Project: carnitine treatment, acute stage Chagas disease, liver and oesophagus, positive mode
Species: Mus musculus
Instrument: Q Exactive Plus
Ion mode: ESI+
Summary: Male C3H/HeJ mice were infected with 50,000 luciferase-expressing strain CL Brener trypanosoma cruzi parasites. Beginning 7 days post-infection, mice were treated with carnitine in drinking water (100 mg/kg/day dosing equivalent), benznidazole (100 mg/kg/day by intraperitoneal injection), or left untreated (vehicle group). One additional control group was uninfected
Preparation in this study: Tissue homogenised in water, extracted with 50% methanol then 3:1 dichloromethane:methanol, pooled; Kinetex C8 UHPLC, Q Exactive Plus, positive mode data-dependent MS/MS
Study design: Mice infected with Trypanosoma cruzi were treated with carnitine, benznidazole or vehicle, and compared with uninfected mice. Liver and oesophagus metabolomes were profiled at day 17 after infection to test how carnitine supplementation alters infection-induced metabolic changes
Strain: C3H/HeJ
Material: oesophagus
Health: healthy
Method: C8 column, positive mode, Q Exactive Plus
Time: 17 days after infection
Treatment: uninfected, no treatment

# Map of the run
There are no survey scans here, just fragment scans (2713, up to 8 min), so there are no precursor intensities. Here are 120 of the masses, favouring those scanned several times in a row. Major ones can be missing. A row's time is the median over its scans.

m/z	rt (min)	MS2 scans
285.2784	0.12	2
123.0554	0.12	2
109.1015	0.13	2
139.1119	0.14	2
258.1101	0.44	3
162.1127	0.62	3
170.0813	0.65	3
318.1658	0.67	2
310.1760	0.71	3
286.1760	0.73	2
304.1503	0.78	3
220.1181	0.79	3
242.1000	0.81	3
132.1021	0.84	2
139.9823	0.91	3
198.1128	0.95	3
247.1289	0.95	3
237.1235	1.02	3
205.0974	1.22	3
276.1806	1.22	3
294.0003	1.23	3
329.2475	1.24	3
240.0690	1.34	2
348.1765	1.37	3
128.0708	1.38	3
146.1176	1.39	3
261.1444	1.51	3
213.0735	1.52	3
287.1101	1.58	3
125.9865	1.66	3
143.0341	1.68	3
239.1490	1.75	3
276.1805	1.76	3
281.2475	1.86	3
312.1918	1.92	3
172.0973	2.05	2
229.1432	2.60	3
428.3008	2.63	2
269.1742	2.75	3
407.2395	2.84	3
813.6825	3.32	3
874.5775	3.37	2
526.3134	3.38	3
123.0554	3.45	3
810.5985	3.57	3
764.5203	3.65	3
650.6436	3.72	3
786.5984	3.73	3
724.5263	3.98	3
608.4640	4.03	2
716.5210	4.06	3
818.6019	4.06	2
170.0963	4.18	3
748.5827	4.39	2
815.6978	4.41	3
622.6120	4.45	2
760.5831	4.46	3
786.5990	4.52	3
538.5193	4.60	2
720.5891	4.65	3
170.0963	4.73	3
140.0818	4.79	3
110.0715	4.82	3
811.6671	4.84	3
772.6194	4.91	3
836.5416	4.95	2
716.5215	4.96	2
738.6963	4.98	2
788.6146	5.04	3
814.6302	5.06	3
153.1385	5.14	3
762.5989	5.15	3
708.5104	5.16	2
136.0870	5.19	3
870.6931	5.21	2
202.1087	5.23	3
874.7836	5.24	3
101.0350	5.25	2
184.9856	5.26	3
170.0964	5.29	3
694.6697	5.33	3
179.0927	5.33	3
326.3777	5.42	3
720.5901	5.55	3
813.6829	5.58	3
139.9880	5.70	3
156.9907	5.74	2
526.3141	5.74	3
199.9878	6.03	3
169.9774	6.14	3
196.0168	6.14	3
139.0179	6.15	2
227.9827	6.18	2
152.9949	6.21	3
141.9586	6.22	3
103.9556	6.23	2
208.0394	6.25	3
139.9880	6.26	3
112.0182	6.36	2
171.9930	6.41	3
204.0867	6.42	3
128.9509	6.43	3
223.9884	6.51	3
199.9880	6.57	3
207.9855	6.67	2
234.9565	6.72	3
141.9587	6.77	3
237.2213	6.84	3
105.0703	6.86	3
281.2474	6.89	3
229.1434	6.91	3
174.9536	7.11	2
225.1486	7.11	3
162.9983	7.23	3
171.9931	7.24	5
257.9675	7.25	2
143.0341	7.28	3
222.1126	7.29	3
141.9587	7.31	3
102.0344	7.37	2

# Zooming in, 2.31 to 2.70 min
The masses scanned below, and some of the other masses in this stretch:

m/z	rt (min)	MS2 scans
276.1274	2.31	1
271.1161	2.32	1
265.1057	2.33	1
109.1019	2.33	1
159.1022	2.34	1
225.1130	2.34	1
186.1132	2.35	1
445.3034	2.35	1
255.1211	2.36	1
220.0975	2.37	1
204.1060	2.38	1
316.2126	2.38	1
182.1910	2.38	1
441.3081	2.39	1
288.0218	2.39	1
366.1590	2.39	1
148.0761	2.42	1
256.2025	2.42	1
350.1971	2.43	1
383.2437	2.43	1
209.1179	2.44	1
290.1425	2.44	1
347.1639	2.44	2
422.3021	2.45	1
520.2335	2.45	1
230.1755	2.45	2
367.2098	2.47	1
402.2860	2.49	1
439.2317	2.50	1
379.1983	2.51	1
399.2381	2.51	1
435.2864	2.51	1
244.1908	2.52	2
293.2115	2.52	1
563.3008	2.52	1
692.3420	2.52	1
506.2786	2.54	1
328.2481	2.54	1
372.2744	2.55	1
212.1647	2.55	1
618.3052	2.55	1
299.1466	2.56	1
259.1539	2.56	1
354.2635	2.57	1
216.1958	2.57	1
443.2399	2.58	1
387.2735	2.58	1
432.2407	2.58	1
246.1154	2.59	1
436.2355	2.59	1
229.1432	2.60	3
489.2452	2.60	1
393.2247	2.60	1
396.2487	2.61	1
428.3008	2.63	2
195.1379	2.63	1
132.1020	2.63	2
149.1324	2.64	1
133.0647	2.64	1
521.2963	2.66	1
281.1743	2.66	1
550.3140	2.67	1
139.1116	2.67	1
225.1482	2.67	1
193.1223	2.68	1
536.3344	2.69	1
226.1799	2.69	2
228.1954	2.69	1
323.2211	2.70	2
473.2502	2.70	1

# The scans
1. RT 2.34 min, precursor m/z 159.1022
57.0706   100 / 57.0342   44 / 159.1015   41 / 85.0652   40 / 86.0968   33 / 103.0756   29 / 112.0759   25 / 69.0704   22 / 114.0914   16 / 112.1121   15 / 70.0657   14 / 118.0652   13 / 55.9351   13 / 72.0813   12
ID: Fragments with one fitting formula: 112.0759 C6H10NO+, 103.0756 C5H11O2+, 86.0968 C5H12N+, 85.0652 C5H9O+, 69.0704 C5H9+, 57.0706 C4H9+, 57.0342 C3H5O+.

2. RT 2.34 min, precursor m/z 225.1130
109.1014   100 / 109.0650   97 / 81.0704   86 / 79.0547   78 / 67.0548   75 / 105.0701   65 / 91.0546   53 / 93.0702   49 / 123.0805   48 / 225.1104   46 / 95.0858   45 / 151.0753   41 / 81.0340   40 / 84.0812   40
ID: Precursor loses C5H8O4 to 93.0702, C6H10O4 to 79.0547. Fragments with one fitting formula: 109.1014 C8H13+, 109.0650 C7H9O+, 105.0701 C8H9+, 95.0858 C7H11+, 93.0702 C7H9+, 91.0546 C7H7+, 84.0812 C5H10N+, 81.0704 C6H9+, 81.0340 C5H5O+, 79.0547 C6H7+, 67.0548 C5H7+.

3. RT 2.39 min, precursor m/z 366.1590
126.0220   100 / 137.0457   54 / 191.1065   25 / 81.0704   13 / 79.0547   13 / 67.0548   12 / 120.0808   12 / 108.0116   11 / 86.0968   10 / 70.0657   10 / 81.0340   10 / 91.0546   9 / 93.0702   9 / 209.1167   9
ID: Fragments with one fitting formula: 120.0808 C8H10N+, 93.0702 C7H9+, 91.0546 C7H7+, 86.0968 C5H12N+, 81.0704 C6H9+, 81.0340 C5H5O+, 79.0547 C6H7+, 70.0657 C4H8N+, 67.0548 C5H7+.

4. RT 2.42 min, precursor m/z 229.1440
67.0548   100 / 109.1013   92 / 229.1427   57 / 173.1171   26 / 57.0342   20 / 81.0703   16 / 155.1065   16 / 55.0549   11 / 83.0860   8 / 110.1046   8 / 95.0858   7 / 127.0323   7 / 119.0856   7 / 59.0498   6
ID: Ion C12H21O4+, likely [M+H]+ of C12H20O4; structure open.
Annotated peaks: 229.1427 C12H21O4+ (precursor); 173.1171 C9H17O3+ (C3H4O lost); 155.1065 C9H15O2+ (C3H6O2 lost); 119.0856 C9H11+; 109.1013 C8H13+; 95.0858 C7H11+; 83.0860 C6H11+; 81.0703 C6H9+; 67.0548 C5H7+; 59.0498 C3H7O+; 57.0342 C3H5O+; 55.0549 C4H7+

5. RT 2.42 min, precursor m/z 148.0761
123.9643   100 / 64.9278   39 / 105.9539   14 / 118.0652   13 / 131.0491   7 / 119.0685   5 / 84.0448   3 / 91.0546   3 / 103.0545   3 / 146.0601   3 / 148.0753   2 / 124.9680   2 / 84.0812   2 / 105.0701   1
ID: Ion formula probably C9H10NO+. Some main peaks are unassigned, so the spectrum may be mixed.

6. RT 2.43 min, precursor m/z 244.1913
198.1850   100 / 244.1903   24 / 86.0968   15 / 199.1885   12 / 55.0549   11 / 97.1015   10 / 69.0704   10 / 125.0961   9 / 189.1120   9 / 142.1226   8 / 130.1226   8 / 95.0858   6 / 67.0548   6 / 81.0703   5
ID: Ion C13H26NO3+, likely [M+H]+ of C13H25NO3; structure open.
Annotated peaks: 244.1903 C13H26NO3+ (precursor); 198.1850 C12H24NO+ (CH2O2 lost); 142.1226 C8H16NO+; 130.1226 C7H16NO+; 125.0961 C8H13O+; 97.1015 C7H13+; 95.0858 C7H11+; 86.0968 C5H12N+; 81.0703 C6H9+; 69.0704 C5H9+; 67.0548 C5H7+; 55.0549 C4H7+

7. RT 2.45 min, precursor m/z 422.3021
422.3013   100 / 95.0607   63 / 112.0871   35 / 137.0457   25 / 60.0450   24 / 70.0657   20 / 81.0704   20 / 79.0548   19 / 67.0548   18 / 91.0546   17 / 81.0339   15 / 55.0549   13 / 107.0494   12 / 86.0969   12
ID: Fragments with one fitting formula: 112.0871 C5H10N3+, 107.0494 C7H7O+, 95.0607 C5H7N2+, 91.0546 C7H7+, 86.0969 C5H12N+, 81.0704 C6H9+, 81.0339 C5H5O+, 79.0548 C6H7+, 70.0657 C4H8N+, 67.0548 C5H7+, 60.0450 C2H6NO+, 55.0549 C4H7+.

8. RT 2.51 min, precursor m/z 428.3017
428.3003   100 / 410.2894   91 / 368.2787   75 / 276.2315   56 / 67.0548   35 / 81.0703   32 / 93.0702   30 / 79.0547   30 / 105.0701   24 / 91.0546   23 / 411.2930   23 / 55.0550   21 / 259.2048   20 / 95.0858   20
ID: The ion is C23H42NO6+.
Annotated peaks: 428.3003 C23H42NO6+ (precursor); 410.2894 C23H40NO5+ (H2O lost); 368.2787 C21H38NO4+ (C2H4O2 lost); 276.2315 C18H30NO+; 105.0701 C8H9+; 95.0858 C7H11+; 93.0702 C7H9+; 91.0546 C7H7+; 81.0703 C6H9+; 79.0547 C6H7+; 67.0548 C5H7+; 55.0550 C4H7+

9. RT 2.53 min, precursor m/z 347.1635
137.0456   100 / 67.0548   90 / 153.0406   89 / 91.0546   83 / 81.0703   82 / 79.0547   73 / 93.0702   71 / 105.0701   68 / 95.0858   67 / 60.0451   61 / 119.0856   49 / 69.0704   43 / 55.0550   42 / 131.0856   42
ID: Fragments with one fitting formula: 131.0856 C10H11+, 119.0856 C9H11+, 105.0701 C8H9+, 95.0858 C7H11+, 93.0702 C7H9+, 91.0546 C7H7+, 81.0703 C6H9+, 79.0547 C6H7+, 69.0704 C5H9+, 67.0548 C5H7+, 60.0451 C2H6NO+, 55.0550 C4H7+.

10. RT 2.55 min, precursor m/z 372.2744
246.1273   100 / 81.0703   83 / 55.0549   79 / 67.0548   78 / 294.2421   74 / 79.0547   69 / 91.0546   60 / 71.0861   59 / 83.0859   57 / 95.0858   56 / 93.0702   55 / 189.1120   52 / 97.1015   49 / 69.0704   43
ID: Ion formula probably C20H38NO5+.
Annotated peaks: 294.2421 C18H32NO2+ (C2H6O3 lost); 189.1120 C9H17O4+; 97.1015 C7H13+; 95.0858 C7H11+; 93.0702 C7H9+; 91.0546 C7H7+; 83.0859 C6H11+; 81.0703 C6H9+; 79.0547 C6H7+; 71.0861 C5H11+; 69.0704 C5H9+; 67.0548 C5H7+; 55.0549 C4H7+

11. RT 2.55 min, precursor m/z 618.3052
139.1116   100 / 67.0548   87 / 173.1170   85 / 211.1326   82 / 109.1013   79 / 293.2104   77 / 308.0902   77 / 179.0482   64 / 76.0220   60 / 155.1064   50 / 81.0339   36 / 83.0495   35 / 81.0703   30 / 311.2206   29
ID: Fragments with one fitting formula: 109.1013 C8H13+, 83.0495 C5H7O+, 81.0703 C6H9+, 81.0339 C5H5O+, 67.0548 C5H7+. Candidate ion formulas, none certain: C28H48N3O10S+, score 0.11.

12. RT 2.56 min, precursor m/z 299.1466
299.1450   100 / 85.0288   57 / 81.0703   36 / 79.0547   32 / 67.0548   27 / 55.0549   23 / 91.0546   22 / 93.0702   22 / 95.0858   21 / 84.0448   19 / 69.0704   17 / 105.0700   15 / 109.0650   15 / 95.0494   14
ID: Fragments with one fitting formula: 109.0650 C7H9O+, 105.0700 C8H9+, 95.0858 C7H11+, 95.0494 C6H7O+, 93.0702 C7H9+, 91.0546 C7H7+, 85.0288 C4H5O2+, 84.0448 C4H6NO+, 81.0703 C6H9+, 79.0547 C6H7+, 69.0704 C5H9+, 67.0548 C5H7+, 55.0549 C4H7+.

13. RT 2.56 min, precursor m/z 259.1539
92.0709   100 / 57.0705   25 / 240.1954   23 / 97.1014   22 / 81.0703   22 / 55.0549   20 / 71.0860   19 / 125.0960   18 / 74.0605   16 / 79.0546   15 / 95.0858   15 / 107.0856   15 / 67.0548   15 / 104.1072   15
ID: Ion C13H23O5+, likely [M+H]+ of C13H22O5; structure open. This scan alone may not settle the call.
Chance of each structure for C13H22O5 [M+H]+: COC(=O)CCCCCCCC(=O)OCC1CO1 (in silico), p=0.04; 9-[(3-methyloxiran-2-yl)methoxy]-9-oxononanoic acid, CC1OC1COC(=O)CCCCCCCC(=O)O, p=0.04; 10-(oxiran-2-ylmethoxy)-10-oxodecanoic acid, O=C(O)CCCCCCCCC(=O)OCC1CO1, p=0.03; something else, p=0.89
Annotated peaks: 125.0960 C8H13O+; 107.0856 C8H11+; 97.1014 C7H13+; 95.0858 C7H11+; 81.0703 C6H9+; 79.0546 C6H7+; 71.0860 C5H11+; 67.0548 C5H7+; 57.0705 C4H9+; 55.0549 C4H7+

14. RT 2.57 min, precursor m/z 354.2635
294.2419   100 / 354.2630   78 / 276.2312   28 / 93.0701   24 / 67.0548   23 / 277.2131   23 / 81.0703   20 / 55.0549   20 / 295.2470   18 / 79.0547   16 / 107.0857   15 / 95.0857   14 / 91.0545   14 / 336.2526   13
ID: The ion is C20H36NO4+.
Annotated peaks: 354.2630 C20H36NO4+ (precursor); 336.2526 C20H34NO3+ (H2O lost); 107.0857 C8H11+; 95.0857 C7H11+; 93.0701 C7H9+; 91.0545 C7H7+; 81.0703 C6H9+; 79.0547 C6H7+; 67.0548 C5H7+; 55.0549 C4H7+

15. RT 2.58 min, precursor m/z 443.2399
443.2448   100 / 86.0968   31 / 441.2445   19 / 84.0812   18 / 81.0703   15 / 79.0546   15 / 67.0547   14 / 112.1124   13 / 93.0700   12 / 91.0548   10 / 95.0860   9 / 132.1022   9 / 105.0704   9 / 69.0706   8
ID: Fragments with one fitting formula: 132.1022 C6H14NO2+, 112.1124 C7H14N+, 105.0704 C8H9+, 95.0860 C7H11+, 93.0700 C7H9+, 91.0548 C7H7+, 86.0968 C5H12N+, 84.0812 C5H10N+, 81.0703 C6H9+, 79.0546 C6H7+, 69.0706 C5H9+, 67.0547 C5H7+.

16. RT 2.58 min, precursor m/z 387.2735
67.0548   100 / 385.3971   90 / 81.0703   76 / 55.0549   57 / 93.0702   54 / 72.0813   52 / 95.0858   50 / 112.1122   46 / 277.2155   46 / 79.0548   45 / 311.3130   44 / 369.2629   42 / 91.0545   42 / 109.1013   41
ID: Fragments with one fitting formula: 112.1122 C7H14N+, 109.1013 C8H13+, 95.0858 C7H11+, 93.0702 C7H9+, 91.0545 C7H7+, 81.0703 C6H9+, 79.0548 C6H7+, 72.0813 C4H10N+, 67.0548 C5H7+, 55.0549 C4H7+.

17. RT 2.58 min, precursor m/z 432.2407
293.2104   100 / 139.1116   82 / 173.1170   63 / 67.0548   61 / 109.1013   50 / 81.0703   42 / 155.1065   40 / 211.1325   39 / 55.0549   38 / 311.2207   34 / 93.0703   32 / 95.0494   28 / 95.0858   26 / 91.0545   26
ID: Candidate ion formulas, none certain: C21H38NO6S+, score 0.68. The first would be C21H37NO6S as [M+H]+. If C21H38NO6S+: fragment formulas: 293.2104 C18H29O3+, 211.1325 C12H19O3+, 173.1170 C9H17O3+, 155.1065 C9H15O2+, 139.1116 C9H15O+, 109.1013 C8H13+, 95.0858 C7H11+, 95.0494 C6H7O+, 93.0703 C7H9+, 91.0545 C7H7+, 81.0703 C6H9+, 67.0548 C5H7+, 55.0549 C4H7+.

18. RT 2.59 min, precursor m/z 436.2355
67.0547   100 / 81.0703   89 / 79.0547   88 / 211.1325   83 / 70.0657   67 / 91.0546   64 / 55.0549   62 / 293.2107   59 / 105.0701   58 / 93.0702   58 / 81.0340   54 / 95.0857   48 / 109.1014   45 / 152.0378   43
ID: Fragments with one fitting formula: 109.1014 C8H13+, 105.0701 C8H9+, 95.0857 C7H11+, 93.0702 C7H9+, 91.0546 C7H7+, 81.0703 C6H9+, 81.0340 C5H5O+, 79.0547 C6H7+, 70.0657 C4H8N+, 67.0547 C5H7+, 55.0549 C4H7+. Candidate ion formulas, none certain: C20H38NO7S+, score 0.49.

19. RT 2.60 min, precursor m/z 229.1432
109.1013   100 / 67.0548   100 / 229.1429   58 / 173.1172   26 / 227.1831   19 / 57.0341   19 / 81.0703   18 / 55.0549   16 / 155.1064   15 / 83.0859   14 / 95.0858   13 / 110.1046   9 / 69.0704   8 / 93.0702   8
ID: Ion C12H21O4+, likely [M+H]+ of C12H20O4; structure open.
Annotated peaks: 229.1429 C12H21O4+ (precursor); 173.1172 C9H17O3+ (C3H4O lost); 155.1064 C9H15O2+ (C3H6O2 lost); 109.1013 C8H13+; 95.0858 C7H11+; 93.0702 C7H9+; 83.0859 C6H11+; 81.0703 C6H9+; 69.0704 C5H9+; 67.0548 C5H7+; 57.0341 C3H5O+; 55.0549 C4H7+

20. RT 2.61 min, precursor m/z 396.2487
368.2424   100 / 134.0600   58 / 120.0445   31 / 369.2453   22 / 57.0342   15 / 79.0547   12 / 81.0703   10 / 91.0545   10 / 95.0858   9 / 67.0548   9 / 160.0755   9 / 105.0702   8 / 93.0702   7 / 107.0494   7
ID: Fragments with one fitting formula: 107.0494 C7H7O+, 105.0702 C8H9+, 95.0858 C7H11+, 93.0702 C7H9+, 91.0545 C7H7+, 81.0703 C6H9+, 79.0547 C6H7+, 67.0548 C5H7+, 57.0342 C3H5O+.

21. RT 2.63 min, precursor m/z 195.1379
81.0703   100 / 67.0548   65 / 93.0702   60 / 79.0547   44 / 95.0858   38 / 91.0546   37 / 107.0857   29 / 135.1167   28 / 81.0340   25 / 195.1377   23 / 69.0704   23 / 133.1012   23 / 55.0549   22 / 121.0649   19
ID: The ion is C12H19O2+.
Annotated peaks: 195.1377 C12H19O2+ (precursor); 135.1167 C10H15+ (C2H4O2 lost); 133.1012 C10H13+ (C2H6O2 lost); 121.0649 C8H9O+ (C4H10O lost); 107.0857 C8H11+ (C4H8O2 lost); 95.0858 C7H11+; 93.0702 C7H9+; 91.0546 C7H7+; 81.0703 C6H9+; 81.0340 C5H5O+; 79.0547 C6H7+; 69.0704 C5H9+; 67.0548 C5H7+; 55.0549 C4H7+

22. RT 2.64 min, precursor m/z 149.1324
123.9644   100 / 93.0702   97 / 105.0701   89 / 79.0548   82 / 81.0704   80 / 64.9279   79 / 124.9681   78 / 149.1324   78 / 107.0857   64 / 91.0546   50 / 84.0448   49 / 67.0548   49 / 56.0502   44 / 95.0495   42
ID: The ion is C11H17+.

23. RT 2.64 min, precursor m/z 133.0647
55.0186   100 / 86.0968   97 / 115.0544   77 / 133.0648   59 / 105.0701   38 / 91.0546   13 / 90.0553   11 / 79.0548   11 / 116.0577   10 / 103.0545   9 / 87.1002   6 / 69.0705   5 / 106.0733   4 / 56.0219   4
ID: Precursor loses H2O to 115.0544, CO to 105.0701, C2H2O to 91.0546, C6H6 to 55.0186. Fragments with one fitting formula: 115.0544 C9H7+, 105.0701 C8H9+, 103.0545 C8H7+, 91.0546 C7H7+, 86.0968 C5H12N+, 79.0548 C6H7+, 55.0186 C3H3O+.

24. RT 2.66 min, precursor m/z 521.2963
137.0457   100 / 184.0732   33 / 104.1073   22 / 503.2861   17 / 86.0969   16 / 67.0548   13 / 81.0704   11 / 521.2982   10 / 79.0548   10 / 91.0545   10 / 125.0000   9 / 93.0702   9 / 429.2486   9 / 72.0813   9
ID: Precursor loses H2O to 503.2861. Fragments with one fitting formula: 104.1073 C5H14NO+, 93.0702 C7H9+, 91.0545 C7H7+, 86.0969 C5H12N+, 81.0704 C6H9+, 79.0548 C6H7+, 72.0813 C4H10N+, 67.0548 C5H7+. Candidate ion formulas, none certain: C26H41N4O7+, score 0.37.

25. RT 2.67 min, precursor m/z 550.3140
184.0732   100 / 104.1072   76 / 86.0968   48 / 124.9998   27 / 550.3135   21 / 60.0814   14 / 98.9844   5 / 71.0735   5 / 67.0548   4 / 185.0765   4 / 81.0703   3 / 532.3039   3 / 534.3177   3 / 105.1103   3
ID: The ion is C26H49NO9P+.
Annotated peaks: 550.3135 C26H49NO9P+ (precursor); 184.0732 C5H15NO4P+; 124.9998 C2H6O4P+; 104.1072 C5H14NO+; 98.9844 H4O4P+; 86.0968 C5H12N+; 60.0814 C3H10N+

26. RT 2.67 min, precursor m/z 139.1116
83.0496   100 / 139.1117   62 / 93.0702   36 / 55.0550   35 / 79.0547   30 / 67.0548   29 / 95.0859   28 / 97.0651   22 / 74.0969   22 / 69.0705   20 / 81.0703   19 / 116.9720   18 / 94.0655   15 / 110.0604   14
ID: The ion is C9H15O+.
Annotated peaks: 139.1117 C9H15O+ (precursor); 97.0651 C6H9O+ (C3H6 lost); 95.0859 C7H11+ (C2H4O lost); 93.0702 C7H9+ (C2H6O lost); 83.0496 C5H7O+ (C4H8 lost); 81.0703 C6H9+ (C3H6O lost); 79.0547 C6H7+ (C3H8O lost); 69.0705 C5H9+ (C4H6O lost); 67.0548 C5H7+ (C4H8O lost); 55.0550 C4H7+ (C5H8O lost)

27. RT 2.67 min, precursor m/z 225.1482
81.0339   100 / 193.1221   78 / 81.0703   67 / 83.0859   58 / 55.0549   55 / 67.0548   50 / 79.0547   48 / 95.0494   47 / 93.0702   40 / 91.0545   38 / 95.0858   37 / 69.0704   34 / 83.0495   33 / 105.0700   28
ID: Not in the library, but it fragments like FA 18:4;O offset by -68.0626 = -C5H8. So [M+H]+ of C13H20O3. The link is tentative.
Annotated peaks: 105.0700 C8H9+; 95.0858 C7H11+; 95.0494 C6H7O+; 93.0702 C7H9+; 91.0545 C7H7+; 83.0859 C6H11+; 83.0495 C5H7O+; 81.0703 C6H9+; 81.0339 C5H5O+; 79.0547 C6H7+; 69.0704 C5H9+; 67.0548 C5H7+; 55.0549 C4H7+

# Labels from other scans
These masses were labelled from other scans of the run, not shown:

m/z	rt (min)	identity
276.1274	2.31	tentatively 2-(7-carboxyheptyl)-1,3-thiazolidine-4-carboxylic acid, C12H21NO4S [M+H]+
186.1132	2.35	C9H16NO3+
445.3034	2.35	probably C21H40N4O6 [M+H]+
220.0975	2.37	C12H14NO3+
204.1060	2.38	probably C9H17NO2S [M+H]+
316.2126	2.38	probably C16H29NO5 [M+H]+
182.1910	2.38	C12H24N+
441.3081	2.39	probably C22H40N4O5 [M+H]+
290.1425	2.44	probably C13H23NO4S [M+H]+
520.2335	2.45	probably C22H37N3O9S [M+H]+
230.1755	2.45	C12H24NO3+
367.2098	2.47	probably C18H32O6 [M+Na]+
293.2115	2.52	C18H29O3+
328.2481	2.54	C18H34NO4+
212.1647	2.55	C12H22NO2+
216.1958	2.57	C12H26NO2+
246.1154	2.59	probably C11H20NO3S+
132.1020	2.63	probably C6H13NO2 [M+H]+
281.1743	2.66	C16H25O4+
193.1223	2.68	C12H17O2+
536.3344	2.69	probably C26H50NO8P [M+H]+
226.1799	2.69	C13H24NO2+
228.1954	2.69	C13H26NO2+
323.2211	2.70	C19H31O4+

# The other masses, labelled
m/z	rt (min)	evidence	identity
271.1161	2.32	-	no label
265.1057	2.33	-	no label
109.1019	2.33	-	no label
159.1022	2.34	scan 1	no label
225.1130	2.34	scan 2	no label
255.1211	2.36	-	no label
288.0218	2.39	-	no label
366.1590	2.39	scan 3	no label
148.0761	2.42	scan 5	tentatively C9H10NO+ (the spectrum may be mixed)
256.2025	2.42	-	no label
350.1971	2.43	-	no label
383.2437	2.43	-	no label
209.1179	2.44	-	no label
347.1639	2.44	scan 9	no label
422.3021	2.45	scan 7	no label
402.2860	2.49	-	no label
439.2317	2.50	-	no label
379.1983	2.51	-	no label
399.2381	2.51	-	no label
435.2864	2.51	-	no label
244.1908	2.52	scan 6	probably C13H25NO3 [M+H]+
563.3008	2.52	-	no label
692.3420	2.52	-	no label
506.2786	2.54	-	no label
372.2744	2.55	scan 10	tentatively C20H38NO5+
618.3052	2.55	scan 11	no label
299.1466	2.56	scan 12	no label
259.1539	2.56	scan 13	probably C13H22O5 [M+H]+
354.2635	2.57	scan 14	C20H36NO4+
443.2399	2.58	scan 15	no label
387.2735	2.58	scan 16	no label
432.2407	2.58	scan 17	no label
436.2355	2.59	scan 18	no label
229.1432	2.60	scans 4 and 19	probably C12H20O4 [M+H]+
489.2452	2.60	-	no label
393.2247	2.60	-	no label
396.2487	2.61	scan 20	no label
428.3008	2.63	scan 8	C23H42NO6+
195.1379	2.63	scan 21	C12H19O2+
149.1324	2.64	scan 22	probably C11H17+
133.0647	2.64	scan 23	no label
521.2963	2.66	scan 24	no label
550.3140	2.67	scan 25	C26H49NO9P+
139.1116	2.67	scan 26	C9H15O+
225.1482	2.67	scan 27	probably C13H20O3 [M+H]+
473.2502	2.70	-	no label